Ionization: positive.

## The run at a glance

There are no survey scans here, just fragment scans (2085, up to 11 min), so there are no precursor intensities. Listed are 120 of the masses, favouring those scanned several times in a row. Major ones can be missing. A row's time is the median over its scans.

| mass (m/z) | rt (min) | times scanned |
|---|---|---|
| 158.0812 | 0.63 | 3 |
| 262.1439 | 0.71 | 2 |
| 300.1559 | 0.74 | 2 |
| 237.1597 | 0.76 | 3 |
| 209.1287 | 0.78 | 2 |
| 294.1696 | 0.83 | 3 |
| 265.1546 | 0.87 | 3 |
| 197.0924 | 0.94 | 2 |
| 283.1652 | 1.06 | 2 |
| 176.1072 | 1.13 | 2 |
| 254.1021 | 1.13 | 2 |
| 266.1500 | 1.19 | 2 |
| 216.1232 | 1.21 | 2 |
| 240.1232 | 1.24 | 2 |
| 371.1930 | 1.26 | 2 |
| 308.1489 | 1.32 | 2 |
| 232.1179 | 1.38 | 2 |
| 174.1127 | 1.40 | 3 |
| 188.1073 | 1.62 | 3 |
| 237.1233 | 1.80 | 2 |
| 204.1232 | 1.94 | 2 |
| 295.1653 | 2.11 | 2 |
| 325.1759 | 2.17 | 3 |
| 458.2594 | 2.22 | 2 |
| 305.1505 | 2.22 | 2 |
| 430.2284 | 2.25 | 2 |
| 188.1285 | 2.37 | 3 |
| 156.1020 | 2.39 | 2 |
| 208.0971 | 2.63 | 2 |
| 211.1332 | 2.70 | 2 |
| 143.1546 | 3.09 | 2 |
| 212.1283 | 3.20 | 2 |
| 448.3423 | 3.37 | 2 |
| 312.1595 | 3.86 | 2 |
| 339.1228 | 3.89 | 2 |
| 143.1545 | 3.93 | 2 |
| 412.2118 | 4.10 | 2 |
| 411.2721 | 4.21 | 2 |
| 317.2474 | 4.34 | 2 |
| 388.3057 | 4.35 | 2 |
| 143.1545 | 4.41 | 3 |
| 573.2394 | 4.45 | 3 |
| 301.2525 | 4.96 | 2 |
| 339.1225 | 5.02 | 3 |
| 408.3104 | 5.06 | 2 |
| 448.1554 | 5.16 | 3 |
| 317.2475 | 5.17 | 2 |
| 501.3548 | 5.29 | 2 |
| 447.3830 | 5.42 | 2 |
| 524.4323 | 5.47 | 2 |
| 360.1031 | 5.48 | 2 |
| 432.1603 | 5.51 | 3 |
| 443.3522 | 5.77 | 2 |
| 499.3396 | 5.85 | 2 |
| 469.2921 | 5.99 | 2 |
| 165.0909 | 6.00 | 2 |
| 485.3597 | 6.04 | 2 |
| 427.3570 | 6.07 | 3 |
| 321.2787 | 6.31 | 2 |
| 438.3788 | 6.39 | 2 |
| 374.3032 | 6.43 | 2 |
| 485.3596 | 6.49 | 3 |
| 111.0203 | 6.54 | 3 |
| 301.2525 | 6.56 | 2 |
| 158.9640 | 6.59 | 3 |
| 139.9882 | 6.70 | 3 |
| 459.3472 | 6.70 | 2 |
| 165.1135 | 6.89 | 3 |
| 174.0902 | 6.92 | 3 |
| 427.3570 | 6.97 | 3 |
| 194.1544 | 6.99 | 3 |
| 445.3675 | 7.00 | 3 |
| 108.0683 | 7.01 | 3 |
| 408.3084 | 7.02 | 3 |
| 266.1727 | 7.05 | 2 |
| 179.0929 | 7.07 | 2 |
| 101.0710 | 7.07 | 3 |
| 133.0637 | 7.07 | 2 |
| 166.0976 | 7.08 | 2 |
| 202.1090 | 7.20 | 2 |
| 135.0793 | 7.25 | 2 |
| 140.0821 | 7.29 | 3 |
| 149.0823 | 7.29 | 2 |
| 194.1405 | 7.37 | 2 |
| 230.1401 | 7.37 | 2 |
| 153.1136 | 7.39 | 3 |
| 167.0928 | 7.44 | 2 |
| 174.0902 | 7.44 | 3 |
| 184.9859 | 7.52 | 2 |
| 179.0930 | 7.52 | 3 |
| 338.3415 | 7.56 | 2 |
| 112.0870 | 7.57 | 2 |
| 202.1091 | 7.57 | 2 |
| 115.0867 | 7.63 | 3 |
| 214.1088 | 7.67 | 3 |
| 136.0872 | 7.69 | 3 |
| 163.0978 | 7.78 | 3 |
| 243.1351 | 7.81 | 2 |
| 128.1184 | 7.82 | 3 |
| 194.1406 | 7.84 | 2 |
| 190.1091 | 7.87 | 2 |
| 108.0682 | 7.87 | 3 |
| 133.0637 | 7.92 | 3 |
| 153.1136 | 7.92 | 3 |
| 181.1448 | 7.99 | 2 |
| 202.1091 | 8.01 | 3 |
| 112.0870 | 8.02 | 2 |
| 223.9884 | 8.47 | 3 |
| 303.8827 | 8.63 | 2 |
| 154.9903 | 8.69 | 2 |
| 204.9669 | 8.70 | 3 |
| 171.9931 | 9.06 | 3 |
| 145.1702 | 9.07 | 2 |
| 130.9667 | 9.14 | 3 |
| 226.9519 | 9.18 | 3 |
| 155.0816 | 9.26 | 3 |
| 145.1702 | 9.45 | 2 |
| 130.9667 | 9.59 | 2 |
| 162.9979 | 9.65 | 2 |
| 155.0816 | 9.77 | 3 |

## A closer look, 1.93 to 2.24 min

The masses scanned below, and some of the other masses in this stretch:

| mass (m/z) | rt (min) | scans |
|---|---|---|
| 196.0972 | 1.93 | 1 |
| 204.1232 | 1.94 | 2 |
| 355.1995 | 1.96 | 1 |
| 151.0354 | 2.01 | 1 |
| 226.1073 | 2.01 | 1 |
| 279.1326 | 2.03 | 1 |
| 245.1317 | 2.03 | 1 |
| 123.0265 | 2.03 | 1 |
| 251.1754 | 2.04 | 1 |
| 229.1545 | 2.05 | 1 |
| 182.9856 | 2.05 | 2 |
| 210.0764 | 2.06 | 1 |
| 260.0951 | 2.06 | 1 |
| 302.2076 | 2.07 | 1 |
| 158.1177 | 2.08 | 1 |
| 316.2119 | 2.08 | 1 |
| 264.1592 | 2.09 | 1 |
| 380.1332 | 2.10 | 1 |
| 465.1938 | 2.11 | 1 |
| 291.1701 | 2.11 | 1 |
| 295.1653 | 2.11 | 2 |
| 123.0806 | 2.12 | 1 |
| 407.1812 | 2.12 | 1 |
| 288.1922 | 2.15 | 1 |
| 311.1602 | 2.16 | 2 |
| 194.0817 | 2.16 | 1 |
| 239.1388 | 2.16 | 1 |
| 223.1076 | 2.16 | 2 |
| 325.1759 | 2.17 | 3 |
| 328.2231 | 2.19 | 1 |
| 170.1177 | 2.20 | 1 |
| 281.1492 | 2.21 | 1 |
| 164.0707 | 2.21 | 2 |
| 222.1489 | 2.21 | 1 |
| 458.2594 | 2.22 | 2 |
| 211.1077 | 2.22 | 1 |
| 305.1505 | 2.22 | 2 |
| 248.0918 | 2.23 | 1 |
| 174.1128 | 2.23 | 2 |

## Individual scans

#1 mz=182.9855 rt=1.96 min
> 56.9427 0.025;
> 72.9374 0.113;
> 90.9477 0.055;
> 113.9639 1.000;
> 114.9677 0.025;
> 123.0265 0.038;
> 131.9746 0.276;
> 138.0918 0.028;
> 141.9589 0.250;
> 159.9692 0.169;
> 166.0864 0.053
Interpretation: Reads as inorganic or metal-containing ion. Confidence 0.80.

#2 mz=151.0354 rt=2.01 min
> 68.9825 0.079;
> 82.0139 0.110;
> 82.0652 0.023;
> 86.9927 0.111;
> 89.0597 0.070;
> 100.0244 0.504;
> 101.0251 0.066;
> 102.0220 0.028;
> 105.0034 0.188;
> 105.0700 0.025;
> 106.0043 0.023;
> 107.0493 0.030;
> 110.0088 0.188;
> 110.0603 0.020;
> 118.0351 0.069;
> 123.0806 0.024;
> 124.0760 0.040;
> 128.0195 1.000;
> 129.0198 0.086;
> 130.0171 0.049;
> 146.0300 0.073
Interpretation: Reads as magnesium adduct ion (MgC5H7N2O2+). Confidence 0.79.

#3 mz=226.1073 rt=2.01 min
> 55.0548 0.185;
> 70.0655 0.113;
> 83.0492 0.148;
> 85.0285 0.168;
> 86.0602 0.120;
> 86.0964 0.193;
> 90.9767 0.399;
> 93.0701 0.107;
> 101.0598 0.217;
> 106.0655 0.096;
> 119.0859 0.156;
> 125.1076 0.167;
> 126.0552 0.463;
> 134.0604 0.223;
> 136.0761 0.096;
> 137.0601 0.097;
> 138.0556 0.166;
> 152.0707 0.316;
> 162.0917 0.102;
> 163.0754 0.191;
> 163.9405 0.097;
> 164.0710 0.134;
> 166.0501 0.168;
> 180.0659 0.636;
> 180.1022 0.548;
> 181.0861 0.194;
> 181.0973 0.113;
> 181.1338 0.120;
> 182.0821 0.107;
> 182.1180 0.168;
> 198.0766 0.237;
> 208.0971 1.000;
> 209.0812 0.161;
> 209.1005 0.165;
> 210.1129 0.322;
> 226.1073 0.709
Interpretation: Ion C11H16NO4+, likely [M+H]+ of C11H15NO4; structure open. Confidence 0.90.
Peak formulas, by exact mass: m/z 226.1073 C11H16NO4+ precursor; m/z 209.0812 C11H13O4+ (NH3 lost); m/z 208.0971 C11H14NO3+ (H2O lost); m/z 198.0766 C9H12NO4+ (C2H4 lost); m/z 182.1180 C10H16NO2+ (CO2 lost); m/z 182.0821 C9H12NO3+ (C2H4O lost); m/z 181.0861 C10H13O3+ (CH3NO lost); m/z 180.1022 C10H14NO2+ (CH2O2 lost); m/z 180.0659 C9H10NO3+ (C2H6O lost); m/z 166.0501 C8H8NO3+ (C3H8O lost); m/z 164.0710 C9H10NO2+ (C2H6O2 lost); m/z 163.0754 C10H11O2+ (CH5NO2 lost); m/z 162.0917 C10H12NO+ (CH2O2 + H2O lost); m/z 152.0707 C8H10NO2+ (C3H6O2 lost); m/z 138.0556 C7H8NO2+ (C4H8O2 lost); m/z 137.0601 C8H9O2+ (C3H7NO2 lost); m/z 136.0761 C8H10NO+ (C3H6O3 lost); m/z 134.0604 C8H8NO+ (C3H8O3 lost); m/z 126.0552 C6H8NO2+; m/z 119.0859 C9H11+; m/z 106.0655 C7H8N+; m/z 101.0598 C5H9O2+; m/z 93.0701 C7H9+; m/z 86.0964 C5H12N+; m/z 86.0602 C4H8NO+; m/z 85.0285 C4H5O2+; m/z 83.0492 C5H7O+; m/z 70.0655 C4H8N+; m/z 55.0548 C4H7+

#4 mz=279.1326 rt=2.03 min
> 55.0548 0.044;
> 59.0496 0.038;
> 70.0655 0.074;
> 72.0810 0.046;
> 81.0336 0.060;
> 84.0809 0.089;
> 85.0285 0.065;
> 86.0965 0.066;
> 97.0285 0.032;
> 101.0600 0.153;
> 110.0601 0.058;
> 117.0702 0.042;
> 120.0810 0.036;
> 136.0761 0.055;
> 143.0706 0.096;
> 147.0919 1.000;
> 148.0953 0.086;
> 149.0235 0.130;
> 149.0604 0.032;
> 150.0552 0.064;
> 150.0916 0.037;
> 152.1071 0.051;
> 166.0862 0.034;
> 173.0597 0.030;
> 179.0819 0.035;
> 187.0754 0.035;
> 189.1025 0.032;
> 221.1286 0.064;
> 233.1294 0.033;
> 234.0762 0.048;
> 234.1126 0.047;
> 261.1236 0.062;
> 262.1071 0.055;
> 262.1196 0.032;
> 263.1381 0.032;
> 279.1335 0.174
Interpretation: Small ions: 152.1071 C9H14NO+, 147.0919 C9H11N2+, 143.0706 C7H11O3+, 136.0761 C8H10NO+, 110.0601 C6H8NO+, 101.0600 C5H9O2+, 86.0965 C5H12N+, 85.0285 C4H5O2+, 84.0809 C5H10N+, 81.0336 C5H5O+, 70.0655 C4H8N+.

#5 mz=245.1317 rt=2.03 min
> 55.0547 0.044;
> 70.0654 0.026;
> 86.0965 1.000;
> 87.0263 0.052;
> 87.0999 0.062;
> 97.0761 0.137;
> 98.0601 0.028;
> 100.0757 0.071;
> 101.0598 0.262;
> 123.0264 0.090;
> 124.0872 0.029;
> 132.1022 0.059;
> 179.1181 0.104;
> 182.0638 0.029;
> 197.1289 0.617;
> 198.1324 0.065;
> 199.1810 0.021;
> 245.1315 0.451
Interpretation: Tentative composition C11H21N2O2S+. Confidence 0.58.
Peak formulas, by exact mass: m/z 245.1315 C11H21N2O2S+ precursor; m/z 197.1289 C10H17N2O2+ (CH4S lost); m/z 179.1181 C10H15N2O+; m/z 132.1022 C6H14NO2+; m/z 123.0264 C7H7S+; m/z 101.0598 C5H9O2+; m/z 100.0757 C5H10NO+; m/z 97.0761 C5H9N2+; m/z 87.0263 C4H7S+; m/z 86.0965 C5H12N+; m/z 55.0547 C4H7+

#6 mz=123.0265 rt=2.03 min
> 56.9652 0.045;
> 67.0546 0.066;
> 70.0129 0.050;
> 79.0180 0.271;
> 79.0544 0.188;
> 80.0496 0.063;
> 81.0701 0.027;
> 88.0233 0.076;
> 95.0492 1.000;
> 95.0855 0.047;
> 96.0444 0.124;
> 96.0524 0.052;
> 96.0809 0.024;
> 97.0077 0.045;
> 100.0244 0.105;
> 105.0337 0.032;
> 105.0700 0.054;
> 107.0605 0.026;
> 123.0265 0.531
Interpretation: Not annotated.

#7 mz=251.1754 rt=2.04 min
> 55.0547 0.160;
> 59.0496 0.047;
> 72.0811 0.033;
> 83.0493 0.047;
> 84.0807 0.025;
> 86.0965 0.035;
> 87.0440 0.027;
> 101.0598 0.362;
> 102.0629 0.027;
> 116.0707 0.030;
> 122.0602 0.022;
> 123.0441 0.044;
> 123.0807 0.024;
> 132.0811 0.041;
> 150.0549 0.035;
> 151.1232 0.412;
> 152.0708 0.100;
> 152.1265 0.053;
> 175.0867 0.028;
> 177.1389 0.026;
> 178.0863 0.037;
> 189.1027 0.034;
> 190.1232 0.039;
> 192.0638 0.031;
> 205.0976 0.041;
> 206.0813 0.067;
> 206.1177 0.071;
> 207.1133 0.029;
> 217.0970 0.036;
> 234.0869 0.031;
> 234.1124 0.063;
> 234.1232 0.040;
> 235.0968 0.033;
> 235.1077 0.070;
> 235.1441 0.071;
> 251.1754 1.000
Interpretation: Ion formula C14H23N2O2+; adduct and structure open. Confidence 0.99.
Peak formulas, by exact mass: m/z 251.1754 C14H23N2O2+ precursor; m/z 235.1441 C13H19N2O2+ (CH4 lost); m/z 207.1133 C11H15N2O2+ (C3H8 lost); m/z 206.1177 C12H16NO2+ (C2H7N lost); m/z 190.1232 C12H16NO+ (C2H7NO lost); m/z 189.1027 C11H13N2O+; m/z 178.0863 C10H12NO2+ (C4H11N lost); m/z 177.1389 C11H17N2+ (C3H6O2 lost); m/z 152.0708 C8H10NO2+ (C6H13N lost); m/z 151.1232 C9H15N2+; m/z 150.0549 C8H8NO2+; m/z 132.0811 C9H10N+; m/z 123.0807 C8H11O+; m/z 123.0441 C7H7O2+; m/z 122.0602 C7H8NO+; m/z 116.0707 C5H10NO2+; m/z 101.0598 C5H9O2+; m/z 87.0440 C4H7O2+; m/z 86.0965 C5H12N+; m/z 84.0807 C5H10N+; m/z 83.0493 C5H7O+; m/z 72.0811 C4H10N+; m/z 59.0496 C3H7O+; m/z 55.0547 C4H7+

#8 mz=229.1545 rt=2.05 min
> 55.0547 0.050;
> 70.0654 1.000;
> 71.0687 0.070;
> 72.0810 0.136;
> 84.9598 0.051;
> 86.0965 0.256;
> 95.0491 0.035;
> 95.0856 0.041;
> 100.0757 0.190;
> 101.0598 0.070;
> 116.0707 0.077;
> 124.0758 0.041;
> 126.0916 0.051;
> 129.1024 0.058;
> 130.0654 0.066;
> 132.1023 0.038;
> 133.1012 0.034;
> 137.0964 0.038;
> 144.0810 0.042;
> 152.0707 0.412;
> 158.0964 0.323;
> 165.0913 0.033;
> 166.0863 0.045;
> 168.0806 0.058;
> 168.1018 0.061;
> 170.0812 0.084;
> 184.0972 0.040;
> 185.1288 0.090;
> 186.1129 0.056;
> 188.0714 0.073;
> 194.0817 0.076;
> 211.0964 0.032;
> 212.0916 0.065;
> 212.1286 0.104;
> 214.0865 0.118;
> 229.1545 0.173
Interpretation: Ion C11H21N2O3+, likely [M+H]+ of C11H20N2O3; structure open. Confidence 0.97. Class: Carboxylic acids and derivatives.
Peak formulas, by exact mass: m/z 229.1545 C11H21N2O3+ precursor; m/z 212.1286 C11H18NO3+ (NH3 lost); m/z 186.1129 C9H16NO3+ (C2H5N lost); m/z 185.1288 C9H17N2O2+ (C2H4O lost); m/z 184.0972 C9H14NO3+ (C2H7N lost); m/z 170.0812 C8H12NO3+ (C3H9N lost); m/z 168.1018 C9H14NO2+ (C2H7NO lost); m/z 166.0863 C9H12NO2+; m/z 158.0964 C11H12N+; m/z 152.0707 C8H10NO2+; m/z 144.0810 C10H10N+; m/z 130.0654 C9H8N+; m/z 129.1024 C6H13N2O+; m/z 126.0916 C7H12NO+; m/z 124.0758 C7H10NO+; m/z 116.0707 C5H10NO2+; m/z 101.0598 C5H9O2+; m/z 100.0757 C5H10NO+; m/z 95.0856 C7H11+; m/z 86.0965 C5H12N+; m/z 72.0810 C4H10N+; m/z 70.0654 C4H8N+; m/z 55.0547 C4H7+

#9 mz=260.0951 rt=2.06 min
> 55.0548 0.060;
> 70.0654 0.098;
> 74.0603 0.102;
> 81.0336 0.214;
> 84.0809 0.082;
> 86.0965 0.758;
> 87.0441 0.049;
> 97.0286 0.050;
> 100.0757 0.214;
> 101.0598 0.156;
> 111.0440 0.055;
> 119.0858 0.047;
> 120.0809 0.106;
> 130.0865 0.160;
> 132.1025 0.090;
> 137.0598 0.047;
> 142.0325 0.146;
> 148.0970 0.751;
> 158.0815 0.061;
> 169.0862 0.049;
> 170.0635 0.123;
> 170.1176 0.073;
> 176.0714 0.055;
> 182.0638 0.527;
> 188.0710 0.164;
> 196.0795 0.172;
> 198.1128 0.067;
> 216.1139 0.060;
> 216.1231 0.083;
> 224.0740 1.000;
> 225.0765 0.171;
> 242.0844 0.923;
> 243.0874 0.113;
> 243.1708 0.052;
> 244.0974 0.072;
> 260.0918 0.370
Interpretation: Ion formula C11H18NO4S+; adduct and structure open. Confidence 0.96.
Peak formulas, by exact mass: m/z 242.0844 C11H16NO3S+ (H2O lost); m/z 224.0740 C11H14NO2S+ (2 H2O lost); m/z 216.1231 C10H18NO4+ (CS lost); m/z 198.1128 C10H16NO3+ (CH2OS lost); m/z 196.0795 C10H14NOS+ (CH2O2 + H2O lost); m/z 188.0710 C11H10NO2+; m/z 182.0638 C9H12NOS+ (C2H6O3 lost); m/z 176.0714 C10H10NO2+; m/z 170.1176 C9H16NO2+ (C2H2O2S lost); m/z 170.0635 C8H12NOS+ (C3H6O3 lost); m/z 169.0862 C9H13O3+ (C2H5NOS lost); m/z 158.0815 C7H12NO3+; m/z 148.0970 C6H14NO3+; m/z 142.0325 C6H8NOS+; m/z 137.0598 C8H9O2+; m/z 132.1025 C6H14NO2+; m/z 130.0865 C6H12NO2+; m/z 120.0809 C8H10N+; m/z 119.0858 C9H11+; m/z 111.0440 C6H7O2+; m/z 101.0598 C5H9O2+; m/z 100.0757 C5H10NO+; m/z 97.0286 C5H5O2+; m/z 87.0441 C4H7O2+; m/z 86.0965 C5H12N+; m/z 84.0809 C5H10N+; m/z 81.0336 C5H5O+; m/z 74.0603 C3H8NO+; m/z 70.0654 C4H8N+; m/z 55.0548 C4H7+

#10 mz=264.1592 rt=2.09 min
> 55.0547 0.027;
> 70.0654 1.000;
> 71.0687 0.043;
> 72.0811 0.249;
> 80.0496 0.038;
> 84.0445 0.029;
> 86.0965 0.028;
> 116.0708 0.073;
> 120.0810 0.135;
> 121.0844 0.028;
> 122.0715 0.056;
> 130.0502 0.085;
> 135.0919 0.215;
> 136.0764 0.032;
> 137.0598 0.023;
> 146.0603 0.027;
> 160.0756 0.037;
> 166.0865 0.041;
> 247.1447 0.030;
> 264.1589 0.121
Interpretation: Ion C15H22NO3+, likely [M+H]+ of C15H21NO3; structure open. Confidence 0.83.
Peak formulas, by exact mass: m/z 264.1589 C15H22NO3+ precursor; m/z 166.0865 C9H12NO2+ (C6H10O lost); m/z 130.0502 C5H8NO3+; m/z 120.0810 C8H10N+; m/z 116.0708 C5H10NO2+; m/z 72.0811 C4H10N+; m/z 70.0654 C4H8N+

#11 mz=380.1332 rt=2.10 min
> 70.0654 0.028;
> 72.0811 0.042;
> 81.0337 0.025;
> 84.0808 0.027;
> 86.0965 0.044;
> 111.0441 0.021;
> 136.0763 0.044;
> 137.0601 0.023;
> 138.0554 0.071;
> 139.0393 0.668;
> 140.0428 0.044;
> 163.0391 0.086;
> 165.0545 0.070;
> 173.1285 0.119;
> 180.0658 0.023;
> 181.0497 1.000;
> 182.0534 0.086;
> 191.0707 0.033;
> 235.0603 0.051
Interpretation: Ion C18H22NO8+, likely [M+NH4]+ of C18H18O8; structure open. Confidence 0.97.
Peak formulas, by exact mass: m/z 235.0603 C12H11O5+; m/z 181.0497 C9H9O4+; m/z 165.0545 C9H9O3+; m/z 163.0391 C9H7O3+; m/z 139.0393 C7H7O3+

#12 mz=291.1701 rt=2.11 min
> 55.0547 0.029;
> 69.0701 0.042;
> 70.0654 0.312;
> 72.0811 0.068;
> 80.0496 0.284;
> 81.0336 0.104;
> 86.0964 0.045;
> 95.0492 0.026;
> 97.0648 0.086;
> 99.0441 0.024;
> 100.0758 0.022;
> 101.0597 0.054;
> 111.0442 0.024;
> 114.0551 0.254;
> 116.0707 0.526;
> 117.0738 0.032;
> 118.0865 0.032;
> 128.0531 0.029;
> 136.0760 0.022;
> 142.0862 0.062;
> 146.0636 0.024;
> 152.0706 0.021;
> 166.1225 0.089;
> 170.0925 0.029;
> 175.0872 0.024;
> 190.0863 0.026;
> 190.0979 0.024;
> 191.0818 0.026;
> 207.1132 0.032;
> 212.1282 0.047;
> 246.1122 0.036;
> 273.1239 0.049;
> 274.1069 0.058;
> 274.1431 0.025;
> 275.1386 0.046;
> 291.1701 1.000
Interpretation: Ion C16H23N2O3+, likely [M]+ of C16H23N2O3; structure open. Confidence 0.81. Class: Carboxylic acids and derivatives.
Possible structures for C16H23N2O3 [M]+ (probability): O=C(O)C1CCCN1C(=O)CCCCC[n+]1ccccc1 (in silico) (0.22); something else (0.78)
Peak formulas, by exact mass: m/z 291.1701 C16H23N2O3+ precursor; m/z 275.1386 C15H19N2O3+ (CH4 lost); m/z 246.1122 C14H16NO3+ (C2H7N lost); m/z 212.1282 C11H18NO3+ (C5H5N lost); m/z 207.1132 C11H15N2O2+ (C5H8O lost); m/z 191.0818 C10H11N2O2+; m/z 190.0863 C11H12NO2+; m/z 175.0872 C10H11N2O+; m/z 166.1225 C10H16NO+; m/z 152.0706 C8H10NO2+; m/z 142.0862 C7H12NO2+; m/z 136.0760 C8H10NO+; m/z 118.0865 C5H12NO2+; m/z 116.0707 C5H10NO2+; m/z 114.0551 C5H8NO2+; m/z 111.0442 C6H7O2+; m/z 101.0597 C5H9O2+; m/z 100.0758 C5H10NO+; m/z 99.0441 C5H7O2+; m/z 97.0648 C6H9O+; m/z 95.0492 C6H7O+; m/z 86.0964 C5H12N+; m/z 81.0336 C5H5O+; m/z 80.0496 C5H6N+; m/z 72.0811 C4H10N+; m/z 70.0654 C4H8N+; m/z 69.0701 C5H9+; m/z 55.0547 C4H7+

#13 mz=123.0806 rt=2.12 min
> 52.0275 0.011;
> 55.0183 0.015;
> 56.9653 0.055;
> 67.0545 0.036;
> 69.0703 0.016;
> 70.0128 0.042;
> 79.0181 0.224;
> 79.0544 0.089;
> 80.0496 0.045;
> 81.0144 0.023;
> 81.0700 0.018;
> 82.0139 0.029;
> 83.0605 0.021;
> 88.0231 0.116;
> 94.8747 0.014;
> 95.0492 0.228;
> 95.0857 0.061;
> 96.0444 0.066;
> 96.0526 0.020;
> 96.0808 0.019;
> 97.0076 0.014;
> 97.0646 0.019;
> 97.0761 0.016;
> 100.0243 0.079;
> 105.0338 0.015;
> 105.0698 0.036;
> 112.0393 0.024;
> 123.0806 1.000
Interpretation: Ion C8H11O+, likely [M+H]+ of C8H10O; structure open. Confidence 0.84.
Possible structures for C8H10O [M+H]+ (probability): 1-Phenylethanol, CC(O)c1ccccc1 (0.12); 2-Phenylethanol, OCCc1ccccc1 (0.05); 2-Methylbenzyl alcohol, Cc1ccccc1CO (0.05); something else (0.78)
Peak formulas, by exact mass: m/z 123.0806 C8H11O+ precursor; m/z 105.0698 C8H9+ (H2O lost); m/z 97.0646 C6H9O+ (C2H2 lost); m/z 95.0857 C7H11+ (CO lost); m/z 95.0492 C6H7O+ (C2H4 lost); m/z 81.0700 C6H9+ (C2H2O lost); m/z 79.0544 C6H7+ (C2H4O lost); m/z 79.0181 C5H3O+ (C3H8 lost); m/z 69.0703 C5H9+ (C3H2O lost); m/z 67.0545 C5H7+ (C3H4O lost); m/z 55.0183 C3H3O+ (C5H8 lost)

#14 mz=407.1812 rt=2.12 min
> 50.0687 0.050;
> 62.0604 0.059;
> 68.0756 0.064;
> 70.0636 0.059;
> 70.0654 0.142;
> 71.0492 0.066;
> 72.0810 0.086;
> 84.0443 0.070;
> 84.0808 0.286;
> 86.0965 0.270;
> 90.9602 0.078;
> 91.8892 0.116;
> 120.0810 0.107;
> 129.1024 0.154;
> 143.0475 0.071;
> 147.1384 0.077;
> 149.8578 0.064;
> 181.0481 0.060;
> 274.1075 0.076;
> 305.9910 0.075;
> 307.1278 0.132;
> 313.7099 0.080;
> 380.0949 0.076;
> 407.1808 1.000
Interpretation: Small ions: 147.1384 C8H19O2+, 129.1024 C6H13N2O+, 120.0810 C8H10N+, 86.0965 C5H12N+, 84.0808 C5H10N+, 84.0443 C4H6NO+, 72.0810 C4H10N+, 71.0492 C4H7O+, 70.0654 C4H8N+, 62.0604 C2H8NO+. Commonly read as 120.0810 (phenylalanine immonium), 86.0965 (leucine or isoleucine immonium), 84.0808 (lysine or pipecolate immonium), though other structures fit.

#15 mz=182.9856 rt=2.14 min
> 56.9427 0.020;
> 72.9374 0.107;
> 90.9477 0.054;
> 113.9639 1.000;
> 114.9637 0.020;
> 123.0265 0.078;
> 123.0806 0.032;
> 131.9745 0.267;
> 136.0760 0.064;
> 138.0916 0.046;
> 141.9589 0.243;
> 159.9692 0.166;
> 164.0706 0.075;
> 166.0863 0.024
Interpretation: Reads as inorganic or metal-containing ion. Confidence 0.80.

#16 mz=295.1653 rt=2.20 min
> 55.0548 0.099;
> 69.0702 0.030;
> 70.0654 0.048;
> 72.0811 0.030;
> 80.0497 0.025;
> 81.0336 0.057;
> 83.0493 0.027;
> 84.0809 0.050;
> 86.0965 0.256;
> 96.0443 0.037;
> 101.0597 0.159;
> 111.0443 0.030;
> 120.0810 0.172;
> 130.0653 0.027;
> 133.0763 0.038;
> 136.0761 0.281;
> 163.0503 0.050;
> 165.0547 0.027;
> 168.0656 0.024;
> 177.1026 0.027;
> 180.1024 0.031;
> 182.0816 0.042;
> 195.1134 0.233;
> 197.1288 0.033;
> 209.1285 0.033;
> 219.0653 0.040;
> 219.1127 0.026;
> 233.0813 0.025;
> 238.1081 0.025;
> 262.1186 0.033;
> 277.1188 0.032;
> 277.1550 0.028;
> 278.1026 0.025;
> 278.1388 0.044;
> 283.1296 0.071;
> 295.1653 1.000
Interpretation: Ion C15H23N2O4+, likely [M+H]+ of C15H22N2O4; structure open. Confidence 0.84. Class: Carboxylic acids and derivatives.
Possible structures for C15H22N2O4 [M+H]+ (probability): 2-(6-aminohexanoylamino)-3-(4-hydroxyphenyl)propanoic acid, NCCCCCC(=O)NC(Cc1ccc(O)cc1)C(=O)O (0.17); H-Leu-Tyr-OH, CC(C)CC(N)C(=O)NC(Cc1ccc(O)cc1)C(=O)O (0.04); H-Tyr-Ile-OH, CCC(C)C(NC(=O)C(N)Cc1ccc(O)cc1)C(=O)O (0.03); Ile-Tyr, CCC(C)C(N)C(=O)NC(Cc1ccc(O)cc1)C(=O)O (0.03); something else (0.73)
Peak formulas, by exact mass: m/z 295.1653 C15H23N2O4+ precursor; m/z 278.1388 C15H20NO4+ (NH3 lost); m/z 277.1550 C15H21N2O3+ (H2O lost); m/z 238.1081 C12H16NO4+ (C3H7N lost); m/z 219.1127 C12H15N2O2+ (C3H8O2 lost); m/z 209.1285 C11H17N2O2+ (C4H6O2 lost); m/z 197.1288 C10H17N2O2+ (C5H6O2 lost); m/z 195.1134 C10H15N2O2+; m/z 182.0816 C9H12NO3+; m/z 180.1024 C10H14NO2+; m/z 177.1026 C10H13N2O+; m/z 168.0656 C8H10NO3+; m/z 165.0547 C9H9O3+; m/z 163.0503 C8H7N2O2+; m/z 136.0761 C8H10NO+; m/z 133.0763 C8H9N2+; m/z 130.0653 C9H8N+; m/z 120.0810 C8H10N+; m/z 111.0443 C6H7O2+; m/z 101.0597 C5H9O2+; m/z 96.0443 C5H6NO+; m/z 86.0965 C5H12N+; m/z 84.0809 C5H10N+; m/z 83.0493 C5H7O+; m/z 81.0336 C5H5O+; m/z 80.0497 C5H6N+; m/z 72.0811 C4H10N+; m/z 70.0654 C4H8N+; m/z 69.0702 C5H9+; m/z 55.0548 C4H7+

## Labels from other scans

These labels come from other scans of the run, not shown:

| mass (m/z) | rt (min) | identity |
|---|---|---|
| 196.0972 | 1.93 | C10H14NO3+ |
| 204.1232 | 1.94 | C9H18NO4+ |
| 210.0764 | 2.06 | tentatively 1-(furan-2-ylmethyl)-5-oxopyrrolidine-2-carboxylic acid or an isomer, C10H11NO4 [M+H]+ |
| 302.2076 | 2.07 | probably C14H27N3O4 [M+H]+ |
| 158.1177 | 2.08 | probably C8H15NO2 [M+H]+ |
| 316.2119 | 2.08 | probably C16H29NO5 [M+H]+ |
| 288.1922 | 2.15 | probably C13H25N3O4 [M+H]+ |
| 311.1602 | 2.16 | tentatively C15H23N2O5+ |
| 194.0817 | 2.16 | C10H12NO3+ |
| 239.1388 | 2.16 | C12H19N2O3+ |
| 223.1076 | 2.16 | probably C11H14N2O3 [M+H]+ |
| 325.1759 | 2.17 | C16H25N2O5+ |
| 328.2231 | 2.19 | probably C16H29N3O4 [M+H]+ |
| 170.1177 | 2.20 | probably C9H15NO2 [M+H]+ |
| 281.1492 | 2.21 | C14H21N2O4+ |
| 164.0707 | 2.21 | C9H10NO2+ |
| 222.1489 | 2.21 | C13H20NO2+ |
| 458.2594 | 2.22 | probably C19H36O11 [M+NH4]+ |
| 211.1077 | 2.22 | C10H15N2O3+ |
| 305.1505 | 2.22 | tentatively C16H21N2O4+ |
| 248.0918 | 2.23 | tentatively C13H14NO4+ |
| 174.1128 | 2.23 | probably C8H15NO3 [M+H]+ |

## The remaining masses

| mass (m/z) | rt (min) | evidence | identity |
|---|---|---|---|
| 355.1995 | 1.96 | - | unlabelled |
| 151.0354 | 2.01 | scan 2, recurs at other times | probably a magnesium adduct ion (perhaps background, or a peak's tail) |
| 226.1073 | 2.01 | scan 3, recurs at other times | probably C11H15NO4 [M+H]+ (perhaps background, or a peak's tail) |
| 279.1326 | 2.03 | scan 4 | unlabelled |
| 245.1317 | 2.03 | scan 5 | tentatively C11H21N2O2S+ |
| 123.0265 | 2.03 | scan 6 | unlabelled |
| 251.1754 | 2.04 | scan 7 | C14H23N2O2+ |
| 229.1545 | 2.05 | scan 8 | probably C11H20N2O3 [M+H]+ |
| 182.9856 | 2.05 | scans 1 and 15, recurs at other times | probably an inorganic or metal-containing ion (perhaps background, or a peak's tail) |
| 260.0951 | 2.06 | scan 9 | C11H18NO4S+ |
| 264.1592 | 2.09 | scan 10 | probably C15H21NO3 [M+H]+ |
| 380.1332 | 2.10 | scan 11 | probably C18H18O8 [M+NH4]+ |
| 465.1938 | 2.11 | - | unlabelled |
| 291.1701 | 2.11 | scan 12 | probably C16H23N2O3 [M]+ |
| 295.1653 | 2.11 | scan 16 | probably C15H22N2O4 [M+H]+ |
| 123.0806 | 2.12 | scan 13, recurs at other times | probably C8H10O [M+H]+ (perhaps background, or a peak's tail) |
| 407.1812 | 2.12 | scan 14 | unlabelled |